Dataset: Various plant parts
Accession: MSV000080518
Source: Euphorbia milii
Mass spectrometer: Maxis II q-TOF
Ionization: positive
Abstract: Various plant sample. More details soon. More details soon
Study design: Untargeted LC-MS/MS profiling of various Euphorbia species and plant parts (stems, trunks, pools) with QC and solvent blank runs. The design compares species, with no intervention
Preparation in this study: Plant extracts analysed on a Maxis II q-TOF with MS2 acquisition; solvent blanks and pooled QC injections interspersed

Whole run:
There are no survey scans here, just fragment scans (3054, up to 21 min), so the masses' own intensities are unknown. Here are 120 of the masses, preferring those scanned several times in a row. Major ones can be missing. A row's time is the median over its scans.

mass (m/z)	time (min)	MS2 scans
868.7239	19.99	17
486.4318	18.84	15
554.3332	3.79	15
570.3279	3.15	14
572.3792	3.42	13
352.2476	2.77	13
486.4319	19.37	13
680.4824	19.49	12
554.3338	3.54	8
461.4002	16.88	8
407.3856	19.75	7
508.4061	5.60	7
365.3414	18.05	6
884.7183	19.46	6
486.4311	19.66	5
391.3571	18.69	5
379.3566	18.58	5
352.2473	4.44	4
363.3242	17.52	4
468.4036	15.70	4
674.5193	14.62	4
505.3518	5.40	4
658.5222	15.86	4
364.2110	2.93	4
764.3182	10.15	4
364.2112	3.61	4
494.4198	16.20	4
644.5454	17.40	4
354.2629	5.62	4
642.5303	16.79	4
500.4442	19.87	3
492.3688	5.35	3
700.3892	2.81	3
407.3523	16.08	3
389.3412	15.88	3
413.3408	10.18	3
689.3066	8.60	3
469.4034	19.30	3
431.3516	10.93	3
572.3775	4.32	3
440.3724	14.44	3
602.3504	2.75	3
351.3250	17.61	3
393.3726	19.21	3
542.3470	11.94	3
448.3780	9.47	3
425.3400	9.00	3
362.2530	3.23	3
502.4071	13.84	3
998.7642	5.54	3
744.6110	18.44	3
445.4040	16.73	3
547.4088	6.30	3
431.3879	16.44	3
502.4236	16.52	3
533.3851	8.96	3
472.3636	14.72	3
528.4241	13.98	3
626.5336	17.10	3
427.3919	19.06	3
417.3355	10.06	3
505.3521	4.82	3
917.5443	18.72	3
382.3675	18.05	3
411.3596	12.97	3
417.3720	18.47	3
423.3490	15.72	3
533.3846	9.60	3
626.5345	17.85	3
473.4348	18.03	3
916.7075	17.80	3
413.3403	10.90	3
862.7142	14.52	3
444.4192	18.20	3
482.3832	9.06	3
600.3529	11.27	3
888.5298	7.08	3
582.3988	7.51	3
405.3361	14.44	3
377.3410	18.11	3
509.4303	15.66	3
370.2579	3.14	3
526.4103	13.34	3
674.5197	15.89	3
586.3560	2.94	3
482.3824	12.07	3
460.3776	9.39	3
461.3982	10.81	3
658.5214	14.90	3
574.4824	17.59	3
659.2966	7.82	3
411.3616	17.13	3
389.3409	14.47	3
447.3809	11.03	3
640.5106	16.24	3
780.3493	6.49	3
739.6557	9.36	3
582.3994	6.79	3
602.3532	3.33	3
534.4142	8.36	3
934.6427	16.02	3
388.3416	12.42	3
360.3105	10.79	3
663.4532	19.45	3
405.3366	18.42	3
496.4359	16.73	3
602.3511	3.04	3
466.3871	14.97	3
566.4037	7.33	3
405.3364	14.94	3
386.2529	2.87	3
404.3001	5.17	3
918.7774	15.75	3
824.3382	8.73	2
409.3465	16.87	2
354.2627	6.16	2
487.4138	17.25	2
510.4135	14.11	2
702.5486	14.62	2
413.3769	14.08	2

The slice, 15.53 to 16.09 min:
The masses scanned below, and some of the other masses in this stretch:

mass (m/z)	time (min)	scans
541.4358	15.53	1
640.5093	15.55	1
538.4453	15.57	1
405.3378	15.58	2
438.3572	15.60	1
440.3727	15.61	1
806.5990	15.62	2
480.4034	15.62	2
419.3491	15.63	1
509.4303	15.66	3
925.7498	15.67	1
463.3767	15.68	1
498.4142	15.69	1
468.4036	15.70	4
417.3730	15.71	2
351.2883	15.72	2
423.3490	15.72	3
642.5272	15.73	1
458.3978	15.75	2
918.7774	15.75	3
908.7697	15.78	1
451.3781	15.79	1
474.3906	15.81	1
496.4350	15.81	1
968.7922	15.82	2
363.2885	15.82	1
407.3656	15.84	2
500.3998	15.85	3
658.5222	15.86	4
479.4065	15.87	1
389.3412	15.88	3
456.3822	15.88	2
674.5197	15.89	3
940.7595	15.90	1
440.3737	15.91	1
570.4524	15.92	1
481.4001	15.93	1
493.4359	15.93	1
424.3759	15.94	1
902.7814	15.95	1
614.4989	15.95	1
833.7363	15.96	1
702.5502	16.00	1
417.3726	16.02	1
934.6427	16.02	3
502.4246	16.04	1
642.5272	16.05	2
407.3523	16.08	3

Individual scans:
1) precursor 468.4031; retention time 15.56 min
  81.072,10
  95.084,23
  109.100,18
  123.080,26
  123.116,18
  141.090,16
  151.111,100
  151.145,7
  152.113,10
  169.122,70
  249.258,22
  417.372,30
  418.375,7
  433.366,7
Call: Likely formula C28H50O4 ([M+NH4]+, ion C28H54NO4+). (p = 0.85).
Assigned peaks:
m/z 81.072 C6H9+
m/z 95.084 C7H11+
m/z 109.100 C8H13+
m/z 123.080 C8H11O+
m/z 123.116 C9H15+
m/z 141.090 C8H13O2+
m/z 151.111 C10H15O+
m/z 169.122 C10H17O2+
m/z 249.258 C18H33+
m/z 433.366 C28H49O3+

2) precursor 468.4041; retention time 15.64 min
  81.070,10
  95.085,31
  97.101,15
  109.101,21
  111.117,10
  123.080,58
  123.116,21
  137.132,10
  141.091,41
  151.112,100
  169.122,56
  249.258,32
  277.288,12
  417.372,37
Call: Likely formula C28H50O4 ([M+NH4]+, ion C28H54NO4+). (p = 0.86).
Assigned peaks:
m/z 81.070 C6H9+
m/z 95.085 C7H11+
m/z 97.101 C7H13+
m/z 109.101 C8H13+
m/z 111.117 C8H15+
m/z 123.080 C8H11O+
m/z 123.116 C9H15+
m/z 137.132 C10H17+
m/z 141.091 C8H13O2+
m/z 151.112 C10H15O+
m/z 169.122 C10H17O2+
m/z 249.258 C18H33+
m/z 277.288 C20H37+

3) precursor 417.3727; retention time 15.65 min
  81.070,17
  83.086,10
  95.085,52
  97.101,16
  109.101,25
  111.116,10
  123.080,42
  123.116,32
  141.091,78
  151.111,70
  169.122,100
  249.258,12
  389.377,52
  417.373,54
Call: Losses from the precursor: CO to 389.377. Ranked ion formulas (unconfirmed): C28H49O2+, score 0.88. Under C28H49O2+: fragments: 389.377 C27H49O+, 249.258 C18H33+, 169.122 C10H17O2+, 151.111 C10H15O+, 141.091 C8H13O2+, 123.116 C9H15+, 123.080 C8H11O+, 111.116 C8H15+, 109.101 C8H13+, 97.101 C7H13+, 95.085 C7H11+, 83.086 C6H11+, 81.070 C6H9+. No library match.

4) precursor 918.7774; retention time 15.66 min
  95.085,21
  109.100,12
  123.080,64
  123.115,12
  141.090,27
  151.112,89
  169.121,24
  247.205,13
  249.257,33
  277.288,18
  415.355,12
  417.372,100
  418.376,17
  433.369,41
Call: Appears at about the same time as scan 1, and together they fit one molecule, C28H50O4, as [M+NH4]+ there and [2M+NH4]+ here. Going by this scan only: Formula: undetermined. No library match.

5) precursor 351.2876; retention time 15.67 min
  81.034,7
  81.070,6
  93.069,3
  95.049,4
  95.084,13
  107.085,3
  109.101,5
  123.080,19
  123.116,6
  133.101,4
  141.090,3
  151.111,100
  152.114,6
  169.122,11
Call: Ranked ion formulas (unconfirmed): C22H39O3+, score 0.67. Under C22H39O3+: assigned product ions: 169.122 C10H17O2+, 151.111 C10H15O+, 123.116 C9H15+, 123.080 C8H11O+, 109.101 C8H13+, 95.084 C7H11+, 81.070 C6H9+, 81.034 C5H5O+. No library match. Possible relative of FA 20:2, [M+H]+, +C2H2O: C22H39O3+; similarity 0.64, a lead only.

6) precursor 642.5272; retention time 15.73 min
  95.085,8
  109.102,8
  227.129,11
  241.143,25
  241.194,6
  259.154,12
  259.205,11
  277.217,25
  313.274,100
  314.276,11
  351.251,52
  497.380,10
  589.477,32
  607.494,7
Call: Ion formula probably C37H72NO7+. This scan alone may not settle the call. (p = 0.72).
Assigned peaks:
m/z 95.085 C7H11+
m/z 109.102 C8H13+
m/z 227.129 C12H19O4+
m/z 241.143 C13H21O4+
m/z 241.194 C18H25+
m/z 259.154 C13H23O5+
m/z 259.205 C18H27O+
m/z 277.217 C18H29O2+
m/z 313.274 C19H37O3+
m/z 351.251 C21H35O4+
m/z 497.380 C29H53O6+
m/z 589.477 C37H65O5+
m/z 607.494 C37H67O6+

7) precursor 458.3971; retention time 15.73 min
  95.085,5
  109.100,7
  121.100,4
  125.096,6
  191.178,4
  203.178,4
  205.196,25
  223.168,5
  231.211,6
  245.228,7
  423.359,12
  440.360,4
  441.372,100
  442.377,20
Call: The ion is C30H52NO2+. (p = 0.99).
Assigned peaks:
m/z 95.085 C7H11+
m/z 109.100 C8H13+
m/z 125.096 C8H13O+
m/z 191.178 C14H23+
m/z 203.178 C15H23+
m/z 205.196 C15H25+
m/z 223.168 C14H23O2+
m/z 231.211 C17H27+
m/z 245.228 C18H29+
m/z 423.359 C30H47O+
m/z 441.372 C30H49O2+

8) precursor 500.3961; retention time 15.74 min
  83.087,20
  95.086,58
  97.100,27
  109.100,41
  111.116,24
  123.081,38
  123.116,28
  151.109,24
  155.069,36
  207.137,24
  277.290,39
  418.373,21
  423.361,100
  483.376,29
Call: By mass alone: 111.116 C8H15+, 97.100 C7H13+, 83.087 C6H11+. Formula: undetermined. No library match.

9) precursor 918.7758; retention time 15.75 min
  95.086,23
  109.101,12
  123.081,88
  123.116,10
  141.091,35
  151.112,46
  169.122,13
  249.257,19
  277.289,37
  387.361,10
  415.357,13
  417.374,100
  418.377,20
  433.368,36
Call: Appears at about the same time as scan 1, and the two masses fit one molecule, C28H50O4, as [M+NH4]+ there and [2M+NH4]+ here. Without that clue: Formula: undetermined. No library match.

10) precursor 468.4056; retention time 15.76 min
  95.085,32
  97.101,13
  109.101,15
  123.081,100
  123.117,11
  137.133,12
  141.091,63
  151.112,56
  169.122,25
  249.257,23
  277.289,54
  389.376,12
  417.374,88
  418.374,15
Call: Likely formula C28H50O4 ([M+NH4]+, ion C28H54NO4+). (p = 0.86).
Assigned peaks:
m/z 95.085 C7H11+
m/z 97.101 C7H13+
m/z 109.101 C8H13+
m/z 123.081 C8H11O+
m/z 123.117 C9H15+
m/z 137.133 C10H17+
m/z 141.091 C8H13O2+
m/z 151.112 C10H15O+
m/z 169.122 C10H17O2+
m/z 249.257 C18H33+
m/z 277.289 C20H37+
m/z 389.376 C27H49O+

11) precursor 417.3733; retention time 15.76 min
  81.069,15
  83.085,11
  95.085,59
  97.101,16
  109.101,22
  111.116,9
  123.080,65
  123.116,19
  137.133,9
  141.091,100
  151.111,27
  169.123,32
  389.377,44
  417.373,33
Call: Losses from the precursor: CO to 389.377. Ranked ion formulas (unconfirmed): C28H49O2+, score 0.88. Under C28H49O2+: assigned product ions: 389.377 C27H49O+, 169.123 C10H17O2+, 151.111 C10H15O+, 141.091 C8H13O2+, 137.133 C10H17+, 123.116 C9H15+, 123.080 C8H11O+, 111.116 C8H15+, 109.101 C8H13+, 97.101 C7H13+, 95.085 C7H11+, 83.085 C6H11+, 81.069 C6H9+. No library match.

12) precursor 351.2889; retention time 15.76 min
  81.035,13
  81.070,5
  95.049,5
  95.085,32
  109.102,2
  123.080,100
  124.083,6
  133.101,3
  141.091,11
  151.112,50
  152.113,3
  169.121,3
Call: Ranked ion formulas (unconfirmed): C22H39O3+, score 0.80. Under C22H39O3+: assigned product ions: 151.112 C10H15O+, 141.091 C8H13O2+, 123.080 C8H11O+, 95.085 C7H11+, 95.049 C6H7O+, 81.070 C6H9+, 81.035 C5H5O+. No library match. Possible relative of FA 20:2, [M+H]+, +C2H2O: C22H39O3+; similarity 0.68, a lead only.

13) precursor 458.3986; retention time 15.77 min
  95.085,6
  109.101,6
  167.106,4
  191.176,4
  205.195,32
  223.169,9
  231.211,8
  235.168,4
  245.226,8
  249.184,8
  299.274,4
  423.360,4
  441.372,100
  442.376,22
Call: The ion is C30H52NO2+. (p = 0.99).
Assigned peaks:
m/z 95.085 C7H11+
m/z 109.101 C8H13+
m/z 205.195 C15H25+
m/z 223.169 C14H23O2+
m/z 231.211 C17H27+
m/z 245.226 C18H29+
m/z 249.184 C16H25O2+
m/z 299.274 C22H35+
m/z 441.372 C30H49O2+

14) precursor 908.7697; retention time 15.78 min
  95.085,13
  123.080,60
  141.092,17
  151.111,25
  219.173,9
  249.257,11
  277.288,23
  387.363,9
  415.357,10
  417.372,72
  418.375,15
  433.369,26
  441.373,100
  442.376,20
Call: Ion formula probably C58H102NO6+. (p = 0.80).
Assigned peaks:
m/z 95.085 C7H11+
m/z 123.080 C8H11O+
m/z 141.092 C8H13O2+
m/z 151.111 C10H15O+
m/z 219.173 C15H23O+
m/z 249.257 C18H33+
m/z 277.288 C20H37+
m/z 387.363 C27H47O+
m/z 415.357 C28H47O2+
m/z 417.372 C28H49O2+
m/z 433.369 C28H49O3+
m/z 441.373 C30H49O2+

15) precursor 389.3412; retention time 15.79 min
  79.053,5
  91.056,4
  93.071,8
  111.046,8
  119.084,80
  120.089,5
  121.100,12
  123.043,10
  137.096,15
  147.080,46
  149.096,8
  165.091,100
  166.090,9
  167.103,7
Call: Ranked ion formulas (unconfirmed): C26H45O2+, score 0.82. Under C26H45O2+: fragments: 165.091 C10H13O2+, 149.096 C10H13O+, 147.080 C10H11O+, 137.096 C9H13O+, 123.043 C7H7O2+, 119.084 C9H11+, 93.071 C7H9+, 79.053 C6H7+. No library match.

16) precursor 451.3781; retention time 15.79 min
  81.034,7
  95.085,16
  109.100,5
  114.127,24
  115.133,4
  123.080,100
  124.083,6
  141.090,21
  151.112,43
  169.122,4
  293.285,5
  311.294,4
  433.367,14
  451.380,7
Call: Ion formula probably C28H51O4+. (p = 0.78).
Assigned peaks:
m/z 81.034 C5H5O+
m/z 95.085 C7H11+
m/z 109.100 C8H13+
m/z 123.080 C8H11O+
m/z 141.090 C8H13O2+
m/z 151.112 C10H15O+
m/z 169.122 C10H17O2+
m/z 293.285 C20H37O+
m/z 311.294 C20H39O2+
m/z 433.367 C28H49O3+
m/z 451.380 C28H51O4+ precursor

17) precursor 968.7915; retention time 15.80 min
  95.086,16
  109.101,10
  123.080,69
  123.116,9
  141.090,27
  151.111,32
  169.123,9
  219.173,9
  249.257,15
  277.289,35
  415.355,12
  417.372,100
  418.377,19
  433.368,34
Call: By mass alone: 95.086 C7H11+. Formula: undetermined. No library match.

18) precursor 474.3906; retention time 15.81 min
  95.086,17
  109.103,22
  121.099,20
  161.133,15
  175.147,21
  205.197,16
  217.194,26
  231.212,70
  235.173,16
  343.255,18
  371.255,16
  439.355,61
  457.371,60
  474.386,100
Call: Losses from the precursor: H2O + NH3 to 439.355. By mass alone: 109.103 C8H13+. Formula: undetermined. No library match.

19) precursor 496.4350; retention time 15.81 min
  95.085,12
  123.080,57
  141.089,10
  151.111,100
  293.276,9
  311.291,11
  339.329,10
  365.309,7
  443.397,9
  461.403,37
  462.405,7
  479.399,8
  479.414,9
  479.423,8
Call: Ion formula probably C30H58NO4+. (p = 0.57).
Assigned peaks:
m/z 95.085 C7H11+
m/z 123.080 C8H11O+
m/z 151.111 C10H15O+
m/z 311.291 C20H39O2+
m/z 461.403 C30H53O3+
m/z 479.414 C30H55O4+

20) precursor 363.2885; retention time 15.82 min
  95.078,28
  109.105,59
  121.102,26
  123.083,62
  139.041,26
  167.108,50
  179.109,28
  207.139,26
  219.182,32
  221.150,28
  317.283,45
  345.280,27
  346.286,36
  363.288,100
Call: Ion formula probably C23H39O3+. Some main peaks are unassigned, so the spectrum may be mixed.

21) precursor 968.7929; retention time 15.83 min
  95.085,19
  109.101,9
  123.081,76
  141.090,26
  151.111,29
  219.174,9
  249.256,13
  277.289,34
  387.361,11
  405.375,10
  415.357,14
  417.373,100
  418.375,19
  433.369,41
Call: Formula: undetermined. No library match.

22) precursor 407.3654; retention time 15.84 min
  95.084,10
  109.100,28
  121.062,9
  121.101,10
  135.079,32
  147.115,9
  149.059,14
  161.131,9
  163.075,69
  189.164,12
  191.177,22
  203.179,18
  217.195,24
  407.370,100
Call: Likely formula C30H50O2 ([M+H-2H2O]+, ion C30H47+). (p = 0.72).
Assigned peaks:
m/z 95.084 C7H11+
m/z 109.100 C8H13+
m/z 147.115 C11H15+
m/z 189.164 C14H21+
m/z 191.177 C14H23+
m/z 203.179 C15H23+
m/z 217.195 C16H25+
m/z 407.370 C30H47+ precursor

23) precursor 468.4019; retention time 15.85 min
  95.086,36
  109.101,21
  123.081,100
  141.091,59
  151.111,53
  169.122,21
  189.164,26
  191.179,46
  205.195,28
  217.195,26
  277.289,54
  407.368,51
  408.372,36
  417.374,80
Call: Likely formula C28H50O4 ([M+NH4]+, ion C28H54NO4+). (p = 0.83).
Assigned peaks:
m/z 95.086 C7H11+
m/z 109.101 C8H13+
m/z 123.081 C8H11O+
m/z 141.091 C8H13O2+
m/z 151.111 C10H15O+
m/z 169.122 C10H17O2+
m/z 189.164 C14H21+
m/z 191.179 C14H23+
m/z 205.195 C15H25+
m/z 217.195 C16H25+
m/z 277.289 C20H37+

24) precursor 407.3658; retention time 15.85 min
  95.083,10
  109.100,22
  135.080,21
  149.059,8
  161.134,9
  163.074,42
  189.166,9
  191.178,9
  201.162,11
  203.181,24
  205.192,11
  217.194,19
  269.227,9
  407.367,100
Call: The ion is C30H47+.

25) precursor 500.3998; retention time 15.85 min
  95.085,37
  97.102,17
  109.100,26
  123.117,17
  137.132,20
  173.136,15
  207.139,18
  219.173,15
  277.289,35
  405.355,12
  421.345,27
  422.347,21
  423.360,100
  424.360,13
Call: By mass alone: 123.117 C9H15+, 97.102 C7H13+. Formula: undetermined. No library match.

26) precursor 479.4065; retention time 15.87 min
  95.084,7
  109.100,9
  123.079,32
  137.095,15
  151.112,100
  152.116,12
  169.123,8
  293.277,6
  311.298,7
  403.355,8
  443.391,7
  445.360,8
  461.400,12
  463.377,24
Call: Ion formula probably C30H55O4+. This ion alone may not settle the call. (p = 0.55).
Assigned peaks:
m/z 95.084 C7H11+
m/z 109.100 C8H13+
m/z 123.079 C8H11O+
m/z 137.095 C9H13O+
m/z 151.112 C10H15O+
m/z 169.123 C10H17O2+
m/z 403.355 C27H47O2+
m/z 443.391 C30H51O2+
m/z 461.400 C30H53O3+
m/z 463.377 C29H51O4+

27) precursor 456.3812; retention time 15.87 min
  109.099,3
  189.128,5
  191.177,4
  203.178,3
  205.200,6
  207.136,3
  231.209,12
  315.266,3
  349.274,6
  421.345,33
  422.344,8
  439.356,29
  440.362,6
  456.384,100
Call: The ion is C30H50NO2+. (p = 1.00).
Assigned peaks:
m/z 109.099 C8H13+
m/z 189.128 C13H17O+
m/z 191.177 C14H23+
m/z 203.178 C15H23+
m/z 207.136 C13H19O2+
m/z 231.209 C17H27+
m/z 315.266 C22H35O+
m/z 421.345 C30H45O+
m/z 422.344 C29H44NO+
m/z 439.356 C30H47O2+
m/z 456.384 C30H50NO2+ precursor

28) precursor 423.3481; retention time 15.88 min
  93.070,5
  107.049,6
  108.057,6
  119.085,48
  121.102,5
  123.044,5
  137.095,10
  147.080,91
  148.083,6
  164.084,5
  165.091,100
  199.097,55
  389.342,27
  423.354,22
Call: Ranked ion formulas (unconfirmed): C26H47O4+, score 0.60. If right, neutral C26H46O4, [M+H]+. Under C26H47O4+: fragment formulas: 199.097 C10H15O4+, 165.091 C10H13O2+, 147.080 C10H11O+, 137.095 C9H13O+, 123.044 C7H7O2+, 119.085 C9H11+, 107.049 C7H7O+, 93.070 C7H9+. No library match.

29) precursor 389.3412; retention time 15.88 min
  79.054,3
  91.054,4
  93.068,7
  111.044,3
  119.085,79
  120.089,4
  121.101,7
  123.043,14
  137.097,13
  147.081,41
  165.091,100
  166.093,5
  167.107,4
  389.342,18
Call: Ranked ion formulas (unconfirmed): C26H45O2+, score 0.85. Under C26H45O2+: peaks explained: 167.107 C10H15O2+, 165.091 C10H13O2+, 147.081 C10H11O+, 137.097 C9H13O+, 123.043 C7H7O2+, 119.085 C9H11+, 93.068 C7H9+, 91.054 C7H7+. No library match.

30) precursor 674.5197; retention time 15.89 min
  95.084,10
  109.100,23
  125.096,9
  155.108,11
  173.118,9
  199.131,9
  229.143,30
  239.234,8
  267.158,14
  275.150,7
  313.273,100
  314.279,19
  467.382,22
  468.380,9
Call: Likely formula C37H68O9 ([M+NH4]+, ion C37H72NO9+). This scan alone may not settle the call. (p = 0.73).
Assigned peaks:
m/z 95.084 C7H11+
m/z 109.100 C8H13+
m/z 125.096 C8H13O+
m/z 155.108 C9H15O2+
m/z 173.118 C9H17O3+
m/z 199.131 C11H19O3+
m/z 229.143 C12H21O4+
m/z 239.234 C16H31O+
m/z 267.158 C15H23O4+
m/z 275.150 C13H23O6+
m/z 313.273 C19H37O3+

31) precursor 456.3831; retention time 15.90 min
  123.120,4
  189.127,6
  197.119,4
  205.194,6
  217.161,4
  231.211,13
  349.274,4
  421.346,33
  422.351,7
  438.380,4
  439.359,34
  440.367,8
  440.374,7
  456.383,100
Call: The ion is C30H50NO2+. (p = 1.00).
Assigned peaks:
m/z 189.127 C13H17O+
m/z 205.194 C15H25+
m/z 231.211 C17H27+
m/z 421.346 C30H45O+
m/z 439.359 C30H47O2+
m/z 456.383 C30H50NO2+ precursor

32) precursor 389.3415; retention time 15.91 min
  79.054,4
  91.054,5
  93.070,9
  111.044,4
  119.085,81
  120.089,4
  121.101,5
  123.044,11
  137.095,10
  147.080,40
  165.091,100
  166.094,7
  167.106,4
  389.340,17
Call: Ranked ion formulas (unconfirmed): C26H45O2+, score 0.74. Under C26H45O2+: fragments: 165.091 C10H13O2+, 147.080 C10H11O+, 137.095 C9H13O+, 123.044 C7H7O2+, 119.085 C9H11+, 93.070 C7H9+, 91.054 C7H7+. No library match.

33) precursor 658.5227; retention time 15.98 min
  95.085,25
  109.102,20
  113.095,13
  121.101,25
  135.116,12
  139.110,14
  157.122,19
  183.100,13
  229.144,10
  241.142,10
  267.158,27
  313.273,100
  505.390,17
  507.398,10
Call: Ion formula probably C37H72NO8+.
Assigned peaks:
m/z 95.085 C7H11+
m/z 109.102 C8H13+
m/z 113.095 C7H13O+
m/z 135.116 C10H15+
m/z 139.110 C9H15O+
m/z 157.122 C9H17O2+
m/z 183.100 C10H15O3+
m/z 229.144 C12H21O4+
m/z 241.142 C13H21O4+
m/z 267.158 C15H23O4+
m/z 313.273 C19H37O3+

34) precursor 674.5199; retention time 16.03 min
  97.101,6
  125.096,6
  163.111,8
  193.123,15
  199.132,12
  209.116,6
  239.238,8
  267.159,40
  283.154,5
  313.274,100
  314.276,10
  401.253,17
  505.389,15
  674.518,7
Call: Likely formula C37H68O9 ([M+NH4]+, ion C37H72NO9+). (p = 0.93).
Assigned peaks:
m/z 97.101 C7H13+
m/z 125.096 C8H13O+
m/z 163.111 C11H15O+
m/z 193.123 C12H17O2+
m/z 199.132 C11H19O3+
m/z 209.116 C12H17O3+
m/z 239.238 C16H31O+
m/z 267.159 C15H23O4+
m/z 283.154 C15H23O5+
m/z 313.274 C19H37O3+
m/z 401.253 C21H37O7+
m/z 674.518 C37H72NO9+ precursor

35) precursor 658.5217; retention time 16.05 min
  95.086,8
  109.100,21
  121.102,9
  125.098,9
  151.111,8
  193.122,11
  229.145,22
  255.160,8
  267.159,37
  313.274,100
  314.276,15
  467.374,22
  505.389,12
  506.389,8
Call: Ion formula probably C37H72NO8+.
Assigned peaks:
m/z 95.086 C7H11+
m/z 109.100 C8H13+
m/z 151.111 C10H15O+
m/z 193.122 C12H17O2+
m/z 229.145 C12H21O4+
m/z 255.160 C14H23O4+
m/z 267.159 C15H23O4+
m/z 313.274 C19H37O3+
m/z 467.374 C28H51O5+

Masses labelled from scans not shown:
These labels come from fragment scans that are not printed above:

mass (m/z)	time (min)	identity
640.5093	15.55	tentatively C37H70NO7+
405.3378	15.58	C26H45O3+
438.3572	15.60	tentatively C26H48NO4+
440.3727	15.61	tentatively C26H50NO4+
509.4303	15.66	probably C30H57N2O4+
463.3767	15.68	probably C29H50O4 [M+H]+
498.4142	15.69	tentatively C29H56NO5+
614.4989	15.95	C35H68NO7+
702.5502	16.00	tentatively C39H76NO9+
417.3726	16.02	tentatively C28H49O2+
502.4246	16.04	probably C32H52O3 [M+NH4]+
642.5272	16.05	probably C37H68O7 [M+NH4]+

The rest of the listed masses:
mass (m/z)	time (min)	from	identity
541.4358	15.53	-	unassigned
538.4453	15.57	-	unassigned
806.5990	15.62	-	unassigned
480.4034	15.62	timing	probably [M+NH4]+ of the molecule that gives 463.3767 (C29H50O4)
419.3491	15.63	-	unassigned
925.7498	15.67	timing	probably [2M+H]+ of the molecule that gives 463.3767 (C29H50O4)
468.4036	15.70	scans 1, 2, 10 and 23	probably C28H50O4 [M+NH4]+
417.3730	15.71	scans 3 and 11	unassigned
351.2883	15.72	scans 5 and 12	unassigned
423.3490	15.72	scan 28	unassigned
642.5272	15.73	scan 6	tentatively C37H72NO7+
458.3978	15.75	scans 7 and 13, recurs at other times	C30H52NO2+ (perhaps background, or a peak's tail)
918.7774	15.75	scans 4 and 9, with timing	probably [2M+NH4]+ of the molecule that gives 468.4036 (C28H50O4)
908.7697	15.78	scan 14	tentatively C58H102NO6+
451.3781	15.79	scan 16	tentatively C28H51O4+
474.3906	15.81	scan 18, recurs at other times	unassigned (perhaps background, or a peak's tail)
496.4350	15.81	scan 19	tentatively C30H58NO4+
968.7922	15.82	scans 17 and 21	unassigned
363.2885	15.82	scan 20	tentatively C23H39O3+ (the spectrum may be mixed)
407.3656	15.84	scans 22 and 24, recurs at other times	probably C30H50O2 [M+H-2H2O]+ (perhaps background, or a peak's tail)
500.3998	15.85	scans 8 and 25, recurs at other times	unassigned (perhaps background, or a peak's tail)
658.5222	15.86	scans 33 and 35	tentatively C37H72NO8+
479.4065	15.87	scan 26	tentatively C30H55O4+
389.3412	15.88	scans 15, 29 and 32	unassigned
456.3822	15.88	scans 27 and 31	C30H50NO2+
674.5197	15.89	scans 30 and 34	probably C37H68O9 [M+NH4]+
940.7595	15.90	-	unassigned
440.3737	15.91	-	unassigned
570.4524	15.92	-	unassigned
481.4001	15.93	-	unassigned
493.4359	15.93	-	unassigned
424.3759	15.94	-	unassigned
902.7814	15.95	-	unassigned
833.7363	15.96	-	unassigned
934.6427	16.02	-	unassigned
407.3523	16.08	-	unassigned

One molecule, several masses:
- At 15.68 min, 3 masses probably come from one molecule, C29H50O4: 463.3767 [M+H]+, 480.4034 [M+NH4]+ and 925.7498 [2M+H]+.
- At 15.70 min, 2 masses probably come from one molecule, C28H50O4: 468.4036 [M+NH4]+ and 918.7774 [2M+NH4]+.